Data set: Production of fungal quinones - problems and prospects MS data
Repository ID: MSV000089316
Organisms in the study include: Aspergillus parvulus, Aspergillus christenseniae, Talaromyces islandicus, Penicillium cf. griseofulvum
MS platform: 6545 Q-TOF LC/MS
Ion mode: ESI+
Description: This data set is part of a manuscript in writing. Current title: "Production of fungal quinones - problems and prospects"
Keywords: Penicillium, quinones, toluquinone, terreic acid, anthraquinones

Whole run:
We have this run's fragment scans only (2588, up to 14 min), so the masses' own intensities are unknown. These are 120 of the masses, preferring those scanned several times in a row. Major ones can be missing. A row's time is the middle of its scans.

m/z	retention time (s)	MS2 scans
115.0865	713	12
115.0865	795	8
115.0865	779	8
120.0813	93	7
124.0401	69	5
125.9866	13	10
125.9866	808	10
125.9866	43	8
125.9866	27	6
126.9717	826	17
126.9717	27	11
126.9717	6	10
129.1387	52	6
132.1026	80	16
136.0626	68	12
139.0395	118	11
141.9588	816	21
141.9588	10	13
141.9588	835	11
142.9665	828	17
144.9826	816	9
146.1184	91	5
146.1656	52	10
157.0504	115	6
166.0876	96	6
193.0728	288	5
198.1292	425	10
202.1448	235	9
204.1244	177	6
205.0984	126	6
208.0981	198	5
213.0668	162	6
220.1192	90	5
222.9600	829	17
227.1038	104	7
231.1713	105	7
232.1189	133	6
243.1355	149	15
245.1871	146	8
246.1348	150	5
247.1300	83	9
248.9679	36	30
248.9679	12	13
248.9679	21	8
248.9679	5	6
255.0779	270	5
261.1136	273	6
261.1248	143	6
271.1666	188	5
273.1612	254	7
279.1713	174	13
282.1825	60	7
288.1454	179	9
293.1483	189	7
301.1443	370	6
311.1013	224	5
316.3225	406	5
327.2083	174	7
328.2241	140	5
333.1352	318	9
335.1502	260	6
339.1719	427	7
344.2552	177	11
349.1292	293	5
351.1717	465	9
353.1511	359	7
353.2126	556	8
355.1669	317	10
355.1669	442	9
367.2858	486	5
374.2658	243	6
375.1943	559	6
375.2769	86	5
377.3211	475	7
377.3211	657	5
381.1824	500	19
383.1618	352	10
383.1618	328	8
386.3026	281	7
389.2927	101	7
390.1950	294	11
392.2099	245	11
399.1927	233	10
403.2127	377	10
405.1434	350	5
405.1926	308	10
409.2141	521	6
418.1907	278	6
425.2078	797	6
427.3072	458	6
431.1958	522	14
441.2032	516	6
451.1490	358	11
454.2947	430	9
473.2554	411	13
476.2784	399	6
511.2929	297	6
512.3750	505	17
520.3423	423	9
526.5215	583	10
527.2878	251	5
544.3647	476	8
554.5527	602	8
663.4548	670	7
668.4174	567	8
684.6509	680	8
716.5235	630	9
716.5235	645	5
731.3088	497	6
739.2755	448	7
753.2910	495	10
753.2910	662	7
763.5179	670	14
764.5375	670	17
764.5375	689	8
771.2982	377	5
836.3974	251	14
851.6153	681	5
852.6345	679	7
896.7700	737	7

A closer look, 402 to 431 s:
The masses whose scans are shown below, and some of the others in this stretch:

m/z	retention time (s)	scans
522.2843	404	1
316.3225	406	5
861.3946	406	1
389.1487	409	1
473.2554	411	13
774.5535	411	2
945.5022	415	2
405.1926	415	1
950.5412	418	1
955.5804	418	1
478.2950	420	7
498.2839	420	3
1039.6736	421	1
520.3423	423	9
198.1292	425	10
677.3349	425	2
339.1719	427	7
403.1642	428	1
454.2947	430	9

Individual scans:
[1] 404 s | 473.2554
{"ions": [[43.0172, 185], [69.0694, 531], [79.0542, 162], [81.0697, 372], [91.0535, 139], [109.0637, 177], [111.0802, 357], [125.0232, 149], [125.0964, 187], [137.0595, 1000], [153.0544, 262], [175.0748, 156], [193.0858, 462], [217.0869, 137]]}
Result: C27H37O7+; most likely C27H36O7 as [M+H]+. No structure assigned.
Peaks:
- 193.0858 C11H13O3+
- 175.0748 C11H11O2+
- 153.0544 C8H9O3+
- 137.0595 C8H9O2+
- 125.0964 C8H13O+
- 125.0232 C6H5O3+
- 111.0802 C7H11O+
- 109.0637 C7H9O+
- 91.0535 C7H7+
- 81.0697 C6H9+
- 79.0542 C6H7+
- 69.0694 C5H9+
- 43.0172 C2H3O+

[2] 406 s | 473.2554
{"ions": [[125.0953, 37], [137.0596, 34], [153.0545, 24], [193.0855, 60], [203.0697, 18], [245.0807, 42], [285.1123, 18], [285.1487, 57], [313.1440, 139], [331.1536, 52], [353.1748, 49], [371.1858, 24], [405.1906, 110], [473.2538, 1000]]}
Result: C27H37O7+; most likely C27H36O7 as [M+H]+. No structure assigned.
Structure candidates for C27H36O7 [M+H]+, most likely first:
- Avertoxin D, CCC1OC2OC(C=CC=CC=Cc3oc(=O)c4c(c3C)OC(C)C4(C)C)C(O)C2(C)C1(C)O (39%)
- Avertoxin A, CCC1OC2OC(C=CC=CC=Cc3oc(=O)cc(OCC=C(C)C)c3C)C(O)C2(C)C1(C)O (5%)
- not listed (56%)
Peaks:
- 473.2538 C27H37O7+ (precursor)
- 405.1906 C22H29O7+ loss of C5H8
- 371.1858 C22H27O5+ loss of C5H10O2
- 353.1748 C22H25O4+ loss of C5H12O3
- 331.1536 C19H23O5+ loss of C8H14O2
- 313.1440 C19H21O4+ loss of C8H16O3
- 285.1487 C18H21O3+ loss of C9H16O4
- 285.1123 C17H17O4+ loss of C10H20O3
- 245.0807 C14H13O4+
- 203.0697 C12H11O3+
- 193.0855 C11H13O3+
- 153.0545 C8H9O3+
- 137.0596 C8H9O2+
- 125.0953 C8H13O+

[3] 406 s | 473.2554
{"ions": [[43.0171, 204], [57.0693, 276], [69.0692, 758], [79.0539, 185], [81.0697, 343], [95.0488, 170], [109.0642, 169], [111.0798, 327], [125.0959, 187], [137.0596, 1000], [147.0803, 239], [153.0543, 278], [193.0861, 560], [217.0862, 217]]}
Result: C27H37O7+; most likely C27H36O7 as [M+H]+. No structure assigned.
Peaks:
- 217.0862 C13H13O3+
- 193.0861 C11H13O3+
- 153.0543 C8H9O3+
- 147.0803 C10H11O+
- 137.0596 C8H9O2+
- 125.0959 C8H13O+
- 111.0798 C7H11O+
- 109.0642 C7H9O+
- 95.0488 C6H7O+
- 81.0697 C6H9+
- 79.0539 C6H7+
- 69.0692 C5H9+
- 57.0693 C4H9+
- 43.0171 C2H3O+

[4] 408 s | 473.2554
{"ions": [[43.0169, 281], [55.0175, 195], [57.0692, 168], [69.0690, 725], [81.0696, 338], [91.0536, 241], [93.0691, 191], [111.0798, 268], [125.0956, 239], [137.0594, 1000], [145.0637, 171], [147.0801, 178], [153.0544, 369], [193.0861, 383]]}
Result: The ion is C27H37O7+.
Peaks:
- 193.0861 C11H13O3+
- 153.0544 C8H9O3+
- 147.0801 C10H11O+
- 145.0637 C10H9O+
- 137.0594 C8H9O2+
- 125.0956 C8H13O+
- 111.0798 C7H11O+
- 93.0691 C7H9+
- 91.0536 C7H7+
- 81.0696 C6H9+
- 69.0690 C5H9+
- 57.0692 C4H9+
- 55.0175 C3H3O+
- 43.0169 C2H3O+

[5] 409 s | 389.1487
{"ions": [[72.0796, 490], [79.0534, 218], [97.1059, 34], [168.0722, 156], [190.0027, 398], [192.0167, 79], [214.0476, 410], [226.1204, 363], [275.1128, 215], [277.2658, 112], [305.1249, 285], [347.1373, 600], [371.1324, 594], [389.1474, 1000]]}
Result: C21H22N2NaO4+; most likely C21H22N2O4 as [M+Na]+. No structure assigned. Another ion of the same compound would help confirm this.
Peaks:
- 389.1474 C21H22N2NaO4+ (precursor)
- 305.1249 C17H18N2NaO2+ loss of C4H4O2
- 275.1128 C13H18NNaO4+•
- 226.1204 C13H17NNaO+ loss of C8H5NO3
- 214.0476 C10H9NNaO3+ loss of C11H13NO
- 79.0534 C6H7+
- 72.0796 C4H10N+

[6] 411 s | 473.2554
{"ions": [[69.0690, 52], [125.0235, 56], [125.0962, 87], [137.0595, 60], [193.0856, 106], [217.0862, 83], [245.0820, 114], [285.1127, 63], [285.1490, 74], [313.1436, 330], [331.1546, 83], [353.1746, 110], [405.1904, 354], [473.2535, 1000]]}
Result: C27H37O7+; most likely C27H36O7 as [M+H]+. No structure assigned.
Structure candidates for C27H36O7 [M+H]+, most likely first:
- Avertoxin D, CCC1OC2OC(C=CC=CC=Cc3oc(=O)c4c(c3C)OC(C)C4(C)C)C(O)C2(C)C1(C)O (39%)
- Avertoxin A, CCC1OC2OC(C=CC=CC=Cc3oc(=O)cc(OCC=C(C)C)c3C)C(O)C2(C)C1(C)O (5%)
- not listed (56%)
Peaks:
- 473.2535 C27H37O7+ (precursor)
- 405.1904 C22H29O7+ loss of C5H8
- 353.1746 C22H25O4+ loss of C5H12O3
- 331.1546 C19H23O5+ loss of C8H14O2
- 313.1436 C19H21O4+ loss of C8H16O3
- 285.1490 C18H21O3+ loss of C9H16O4
- 285.1127 C17H17O4+ loss of C10H20O3
- 217.0862 C13H13O3+
- 193.0856 C11H13O3+
- 137.0595 C8H9O2+
- 125.0962 C8H13O+
- 125.0235 C6H5O3+
- 69.0690 C5H9+

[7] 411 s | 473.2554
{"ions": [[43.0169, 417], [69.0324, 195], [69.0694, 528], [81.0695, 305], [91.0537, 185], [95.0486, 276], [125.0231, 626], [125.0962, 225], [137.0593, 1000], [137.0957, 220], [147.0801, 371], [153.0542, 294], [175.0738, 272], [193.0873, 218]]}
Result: C27H37O7+; most likely C27H36O7 as [M+H]+. No structure assigned.
Peaks:
- 153.0542 C8H9O3+
- 147.0801 C10H11O+
- 137.0957 C9H13O+
- 137.0593 C8H9O2+
- 125.0962 C8H13O+
- 125.0231 C6H5O3+
- 95.0486 C6H7O+
- 91.0537 C7H7+
- 81.0695 C6H9+
- 69.0694 C5H9+
- 69.0324 C4H5O+
- 43.0169 C2H3O+

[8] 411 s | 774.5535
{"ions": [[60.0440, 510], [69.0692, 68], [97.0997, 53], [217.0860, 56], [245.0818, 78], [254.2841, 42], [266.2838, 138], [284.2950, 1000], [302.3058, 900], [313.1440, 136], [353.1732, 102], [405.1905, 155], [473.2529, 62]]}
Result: Low-mass fragments fit 69.0692 C5H9+, 60.0440 C2H6NO+.

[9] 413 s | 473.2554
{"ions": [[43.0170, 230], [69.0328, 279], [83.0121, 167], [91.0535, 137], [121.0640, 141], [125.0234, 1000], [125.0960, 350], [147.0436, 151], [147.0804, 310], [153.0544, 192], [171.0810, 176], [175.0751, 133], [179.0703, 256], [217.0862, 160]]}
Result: [M+H]+ of C27H36O7; a weak lead is Avertoxin A, CCC1OC2OC(C=CC=CC=Cc3oc(=O)cc(OCC=C(C)C)c3C)C(O)C2(C)C1(C)O or something close to it.
Structure candidates for C27H36O7 [M+H]+, most likely first:
- Avertoxin A, CCC1OC2OC(C=CC=CC=Cc3oc(=O)cc(OCC=C(C)C)c3C)C(O)C2(C)C1(C)O (33%)
- not listed (67%)
Peaks:
- 217.0862 C13H13O3+
- 179.0703 C10H11O3+
- 175.0751 C11H11O2+
- 153.0544 C8H9O3+
- 147.0804 C10H11O+
- 147.0436 C9H7O2+
- 125.0960 C8H13O+
- 125.0234 C6H5O3+
- 121.0640 C8H9O+
- 91.0535 C7H7+
- 83.0121 C4H3O2+
- 69.0328 C4H5O+
- 43.0170 C2H3O+

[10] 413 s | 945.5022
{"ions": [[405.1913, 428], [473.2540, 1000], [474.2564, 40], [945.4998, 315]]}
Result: Comes out with scan 9, and together they fit one molecule, C27H36O7, as [M+H]+ there and [2M+H]+ here. So this ion is probably C54H73O14+.
Peaks:
- 945.4998 C54H73O14+ (precursor)
- 473.2540 C27H37O7+
- 405.1913 C22H29O7+

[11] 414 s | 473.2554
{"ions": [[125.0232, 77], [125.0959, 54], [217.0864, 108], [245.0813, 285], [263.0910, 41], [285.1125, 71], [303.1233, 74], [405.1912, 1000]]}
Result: Likely Avertoxin A, CCC1OC2OC(C=CC=CC=Cc3oc(=O)cc(OCC=C(C)C)c3C)C(O)C2(C)C1(C)O (C27H36O7, [M+H]+).
Structure candidates for C27H36O7 [M+H]+, most likely first:
- Avertoxin A, CCC1OC2OC(C=CC=CC=Cc3oc(=O)cc(OCC=C(C)C)c3C)C(O)C2(C)C1(C)O (71%)
- not listed (29%)
Peaks:
- 405.1912 C22H29O7+ loss of C5H8
- 303.1233 C17H19O5+ loss of C10H18O2
- 285.1125 C17H17O4+ loss of C10H20O3
- 263.0910 C14H15O5+
- 245.0813 C14H13O4+
- 217.0864 C13H13O3+
- 125.0959 C8H13O+
- 125.0232 C6H5O3+

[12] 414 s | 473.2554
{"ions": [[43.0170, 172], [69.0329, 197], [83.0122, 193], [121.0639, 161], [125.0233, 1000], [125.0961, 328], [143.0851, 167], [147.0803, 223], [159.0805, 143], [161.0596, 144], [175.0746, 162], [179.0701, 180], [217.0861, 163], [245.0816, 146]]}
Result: [M+H]+ of C27H36O7; a weak lead is Avertoxin A, CCC1OC2OC(C=CC=CC=Cc3oc(=O)cc(OCC=C(C)C)c3C)C(O)C2(C)C1(C)O or something close to it.
Structure candidates for C27H36O7 [M+H]+, most likely first:
- Avertoxin A, CCC1OC2OC(C=CC=CC=Cc3oc(=O)cc(OCC=C(C)C)c3C)C(O)C2(C)C1(C)O (33%)
- not listed (67%)
Peaks:
- 217.0861 C13H13O3+
- 179.0701 C10H11O3+
- 175.0746 C11H11O2+
- 161.0596 C10H9O2+
- 159.0805 C11H11O+
- 147.0803 C10H11O+
- 143.0851 C11H11+
- 125.0961 C8H13O+
- 125.0233 C6H5O3+
- 121.0639 C8H9O+
- 83.0122 C4H3O2+
- 69.0329 C4H5O+
- 43.0170 C2H3O+

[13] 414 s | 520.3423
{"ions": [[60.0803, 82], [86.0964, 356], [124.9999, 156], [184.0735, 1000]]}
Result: Level 3: LPC 18:2 | C26H50NO7P | [M+H]+. The chain is known only by its carbons and double bonds.
Peaks:
- 184.0735 C5H15NO4P+
- 124.9999 C2H6O4P+
- 86.0964 C5H12N+
- 60.0803 C3H10N+

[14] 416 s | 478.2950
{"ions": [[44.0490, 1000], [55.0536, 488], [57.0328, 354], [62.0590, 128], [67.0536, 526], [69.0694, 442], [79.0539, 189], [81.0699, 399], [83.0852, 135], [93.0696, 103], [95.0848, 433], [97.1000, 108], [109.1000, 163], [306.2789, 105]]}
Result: C23H45NO7P+; most likely C23H44NO7P as [M+H]+. No structure assigned. Likely class: Glycerophospholipids.
Peaks:
- 306.2789 C20H36NO+ loss of C3H9O6P
- 109.1000 C8H13+
- 97.1000 C7H13+
- 95.0848 C7H11+
- 93.0696 C7H9+
- 83.0852 C6H11+
- 81.0699 C6H9+
- 79.0539 C6H7+
- 69.0694 C5H9+
- 67.0536 C5H7+
- 62.0590 C2H8NO+
- 57.0328 C3H5O+
- 55.0536 C4H7+
- 44.0490 C2H6N+

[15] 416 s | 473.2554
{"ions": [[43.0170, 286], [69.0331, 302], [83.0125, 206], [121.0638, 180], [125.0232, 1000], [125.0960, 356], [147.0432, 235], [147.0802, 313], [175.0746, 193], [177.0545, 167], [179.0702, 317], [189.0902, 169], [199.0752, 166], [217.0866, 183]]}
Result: [M+H]+ of C27H36O7; a weak lead is Avertoxin A, CCC1OC2OC(C=CC=CC=Cc3oc(=O)cc(OCC=C(C)C)c3C)C(O)C2(C)C1(C)O or something close to it.
Structure candidates for C27H36O7 [M+H]+, most likely first:
- Avertoxin A, CCC1OC2OC(C=CC=CC=Cc3oc(=O)cc(OCC=C(C)C)c3C)C(O)C2(C)C1(C)O (33%)
- not listed (67%)
Peaks:
- 199.0752 C13H11O2+
- 189.0902 C12H13O2+
- 179.0702 C10H11O3+
- 177.0545 C10H9O3+
- 175.0746 C11H11O2+
- 147.0802 C10H11O+
- 147.0432 C9H7O2+
- 125.0960 C8H13O+
- 125.0232 C6H5O3+
- 121.0638 C8H9O+
- 83.0125 C4H3O2+
- 69.0331 C4H5O+
- 43.0170 C2H3O+

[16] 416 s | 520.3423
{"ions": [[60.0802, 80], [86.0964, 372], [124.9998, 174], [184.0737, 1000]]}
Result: Lipid: LPC 18:2 (C26H50NO7P, [M+H]+).
Peaks:
- 184.0737 C5H15NO4P+
- 124.9998 C2H6O4P+
- 86.0964 C5H12N+
- 60.0802 C3H10N+

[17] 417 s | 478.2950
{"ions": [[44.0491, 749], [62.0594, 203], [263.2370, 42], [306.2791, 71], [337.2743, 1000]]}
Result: [M+H]+ of LPE 18:2, C23H44NO7P (rule-based lipid annotation).
Peaks:
- 337.2743 C21H37O3+ loss of C2H8NO4P
- 306.2791 C20H36NO+ loss of C3H9O6P
- 263.2370 C18H31O+
- 62.0594 C2H8NO+
- 44.0491 C2H6N+

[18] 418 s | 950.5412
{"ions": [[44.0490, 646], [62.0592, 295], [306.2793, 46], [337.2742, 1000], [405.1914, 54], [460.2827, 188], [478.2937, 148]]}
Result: Low-mass fragments fit 62.0592 C2H8NO+, 44.0490 C2H6N+.

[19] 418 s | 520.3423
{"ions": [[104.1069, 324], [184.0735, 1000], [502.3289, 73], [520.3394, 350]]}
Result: Fragments are those of a lysophosphatidylcholine. Mass fits LPC 18:2, C26H50NO7P, as [M+H]+.
Peaks:
- 520.3394 C26H51NO7P+ (precursor)
- 502.3289 C26H49NO6P+ loss of H2O
- 184.0735 C5H15NO4P+
- 104.1069 C5H14NO+

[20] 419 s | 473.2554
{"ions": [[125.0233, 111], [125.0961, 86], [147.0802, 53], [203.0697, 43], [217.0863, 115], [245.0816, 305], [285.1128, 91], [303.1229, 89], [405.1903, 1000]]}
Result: Likely Avertoxin A, CCC1OC2OC(C=CC=CC=Cc3oc(=O)cc(OCC=C(C)C)c3C)C(O)C2(C)C1(C)O (C27H36O7, [M+H]+).
Structure candidates for C27H36O7 [M+H]+, most likely first:
- Avertoxin A, CCC1OC2OC(C=CC=CC=Cc3oc(=O)cc(OCC=C(C)C)c3C)C(O)C2(C)C1(C)O (71%)
- not listed (29%)
Peaks:
- 405.1903 C22H29O7+ loss of C5H8
- 303.1229 C17H19O5+ loss of C10H18O2
- 285.1128 C17H17O4+ loss of C10H20O3
- 217.0863 C13H13O3+
- 203.0697 C12H11O3+
- 147.0802 C10H11O+
- 125.0961 C8H13O+
- 125.0233 C6H5O3+

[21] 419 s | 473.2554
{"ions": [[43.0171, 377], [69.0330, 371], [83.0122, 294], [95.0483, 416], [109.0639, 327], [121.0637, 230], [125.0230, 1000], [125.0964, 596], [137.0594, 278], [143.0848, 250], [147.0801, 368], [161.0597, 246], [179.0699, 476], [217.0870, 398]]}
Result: [M+H]+ of C27H36O7; a weak lead is Avertoxin A, CCC1OC2OC(C=CC=CC=Cc3oc(=O)cc(OCC=C(C)C)c3C)C(O)C2(C)C1(C)O or something close to it.
Structure candidates for C27H36O7 [M+H]+, most likely first:
- Avertoxin A, CCC1OC2OC(C=CC=CC=Cc3oc(=O)cc(OCC=C(C)C)c3C)C(O)C2(C)C1(C)O (33%)
- not listed (67%)
Peaks:
- 179.0699 C10H11O3+
- 161.0597 C10H9O2+
- 147.0801 C10H11O+
- 143.0848 C11H11+
- 137.0594 C8H9O2+
- 125.0964 C8H13O+
- 125.0230 C6H5O3+
- 121.0637 C8H9O+
- 109.0639 C7H9O+
- 95.0483 C6H7O+
- 83.0122 C4H3O2+
- 69.0330 C4H5O+
- 43.0171 C2H3O+

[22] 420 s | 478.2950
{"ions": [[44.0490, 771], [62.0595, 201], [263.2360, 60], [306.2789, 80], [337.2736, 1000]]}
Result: lysophosphatidylethanolamine; LPE 18:2; C23H44NO7P; [M+H]+.
Peaks:
- 337.2736 C21H37O3+ loss of C2H8NO4P
- 306.2789 C20H36NO+ loss of C3H9O6P
- 263.2360 C18H31O+
- 62.0595 C2H8NO+
- 44.0490 C2H6N+

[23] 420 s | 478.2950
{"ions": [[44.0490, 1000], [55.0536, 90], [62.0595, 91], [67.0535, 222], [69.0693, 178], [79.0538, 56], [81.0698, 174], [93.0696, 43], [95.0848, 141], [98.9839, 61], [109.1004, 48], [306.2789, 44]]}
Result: C23H45NO7P+; most likely C23H44NO7P as [M+H]+. No structure assigned.
Peaks:
- 306.2789 C20H36NO+ loss of C3H9O6P
- 109.1004 C8H13+
- 98.9839 H4O4P+
- 95.0848 C7H11+
- 93.0696 C7H9+
- 81.0698 C6H9+
- 79.0538 C6H7+
- 69.0693 C5H9+
- 67.0535 C5H7+
- 62.0595 C2H8NO+
- 55.0536 C4H7+
- 44.0490 C2H6N+

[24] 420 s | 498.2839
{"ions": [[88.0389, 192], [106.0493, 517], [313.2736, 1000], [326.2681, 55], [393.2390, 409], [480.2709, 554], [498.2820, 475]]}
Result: Tentatively the lipid LPS 16:0 (C22H44NO9P, [M+H]+).
Peaks:
- 498.2820 C22H45NO9P+ (precursor)
- 480.2709 C22H43NO8P+ loss of H2O
- 393.2390 C19H38O6P+ loss of C3H7NO3
- 326.2681 C19H36NO3+ loss of C3H9O6P
- 313.2736 C19H37O3+ loss of C3H8NO6P
- 106.0493 C3H8NO3+
- 88.0389 C3H6NO2+

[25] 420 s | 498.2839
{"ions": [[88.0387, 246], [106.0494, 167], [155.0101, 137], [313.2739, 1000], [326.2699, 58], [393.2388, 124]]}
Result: Tentatively the lipid LPS 16:0 (C22H44NO9P, [M+H]+).
Peaks:
- 393.2388 C19H38O6P+ loss of C3H7NO3
- 326.2699 C19H36NO3+ loss of C3H9O6P
- 313.2739 C19H37O3+ loss of C3H8NO6P
- 155.0101 C3H8O5P+
- 106.0494 C3H8NO3+
- 88.0387 C3H6NO2+

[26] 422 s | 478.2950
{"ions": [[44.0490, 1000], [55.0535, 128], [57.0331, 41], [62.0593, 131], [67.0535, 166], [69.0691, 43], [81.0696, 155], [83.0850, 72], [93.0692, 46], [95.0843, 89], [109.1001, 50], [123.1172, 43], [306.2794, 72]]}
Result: C23H45NO7P+; most likely C23H44NO7P as [M+H]+. No structure assigned. Likely class: Glycerophospholipids.
Peaks:
- 306.2794 C20H36NO+ loss of C3H9O6P
- 123.1172 C9H15+
- 109.1001 C8H13+
- 95.0843 C7H11+
- 93.0692 C7H9+
- 83.0850 C6H11+
- 81.0696 C6H9+
- 69.0691 C5H9+
- 67.0535 C5H7+
- 62.0593 C2H8NO+
- 57.0331 C3H5O+
- 55.0535 C4H7+
- 44.0490 C2H6N+

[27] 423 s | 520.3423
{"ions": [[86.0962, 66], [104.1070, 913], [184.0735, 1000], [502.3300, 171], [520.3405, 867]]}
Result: [M+H]+ of LPC 18:2, C26H50NO7P (rule-based lipid annotation).
Peaks:
- 520.3405 C26H51NO7P+ (precursor)
- 502.3300 C26H49NO6P+ loss of H2O
- 184.0735 C5H15NO4P+
- 104.1070 C5H14NO+
- 86.0962 C5H12N+

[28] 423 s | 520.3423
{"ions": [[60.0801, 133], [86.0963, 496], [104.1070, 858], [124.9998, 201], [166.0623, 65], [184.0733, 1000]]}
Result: LPC 18:2, C26H50NO7P, [M+H]+; lysophosphatidylcholine by its class-specific fragments.
Peaks:
- 184.0733 C5H15NO4P+
- 166.0623 C5H13NO3P+
- 124.9998 C2H6O4P+
- 104.1070 C5H14NO+
- 86.0963 C5H12N+
- 60.0801 C3H10N+

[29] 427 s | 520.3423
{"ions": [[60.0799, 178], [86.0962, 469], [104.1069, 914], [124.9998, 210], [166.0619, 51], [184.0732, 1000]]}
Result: Lipid: LPC 18:2 (C26H50NO7P, [M+H]+).
Peaks:
- 184.0732 C5H15NO4P+
- 166.0619 C5H13NO3P+
- 124.9998 C2H6O4P+
- 104.1069 C5H14NO+
- 86.0962 C5H12N+
- 60.0799 C3H10N+

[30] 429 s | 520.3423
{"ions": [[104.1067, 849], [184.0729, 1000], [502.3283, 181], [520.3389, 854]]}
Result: LPC 18:2, C26H50NO7P, [M+H]+; lysophosphatidylcholine by its class-specific fragments. Double-bond position and branching are not determined.
Peaks:
- 520.3389 C26H51NO7P+ (precursor)
- 502.3283 C26H49NO6P+ loss of H2O
- 184.0729 C5H15NO4P+
- 104.1067 C5H14NO+

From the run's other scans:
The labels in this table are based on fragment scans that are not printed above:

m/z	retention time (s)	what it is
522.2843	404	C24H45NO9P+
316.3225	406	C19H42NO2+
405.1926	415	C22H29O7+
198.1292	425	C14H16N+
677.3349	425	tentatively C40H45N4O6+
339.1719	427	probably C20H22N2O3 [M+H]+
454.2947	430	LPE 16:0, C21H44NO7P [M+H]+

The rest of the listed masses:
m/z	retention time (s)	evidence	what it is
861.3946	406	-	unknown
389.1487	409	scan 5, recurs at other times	probably C21H22N2O4 [M+Na]+ (perhaps background, or a peak's tail)
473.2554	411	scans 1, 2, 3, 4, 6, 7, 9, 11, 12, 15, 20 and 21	likely Avertoxin A, C27H36O7 [M+H]+
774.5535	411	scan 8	unknown
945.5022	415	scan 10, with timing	probably [2M+H]+ of the molecule that gives 473.2554 (likely Avertoxin A)
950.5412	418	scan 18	unknown
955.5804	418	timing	probably [2M+H]+ of the molecule that gives 478.2950 (LPE 18:2)
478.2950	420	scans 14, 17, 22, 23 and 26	LPE 18:2, C23H44NO7P [M+H]+
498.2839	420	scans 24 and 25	tentatively LPS 16:0, C22H44NO9P [M+H]+
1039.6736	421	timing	probably [2M+H]+ of the molecule that gives 520.3423 (LPC 18:2)
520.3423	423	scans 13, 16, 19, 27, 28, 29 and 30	LPC 18:2, C26H50NO7P [M+H]+
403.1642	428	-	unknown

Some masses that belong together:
- At 411 s, 2 masses probably come from one molecule, likely Avertoxin A (C27H36O7): 473.2554 [M+H]+ and 945.5022 [2M+H]+.
- At 420 s, 2 masses probably come from one molecule, LPE 18:2 (C23H44NO7P): 478.2950 [M+H]+ and 955.5804 [2M+H]+.
- At 423 s, 2 masses probably come from one molecule, LPC 18:2 (C26H50NO7P): 520.3423 [M+H]+ and 1039.6736 [2M+H]+.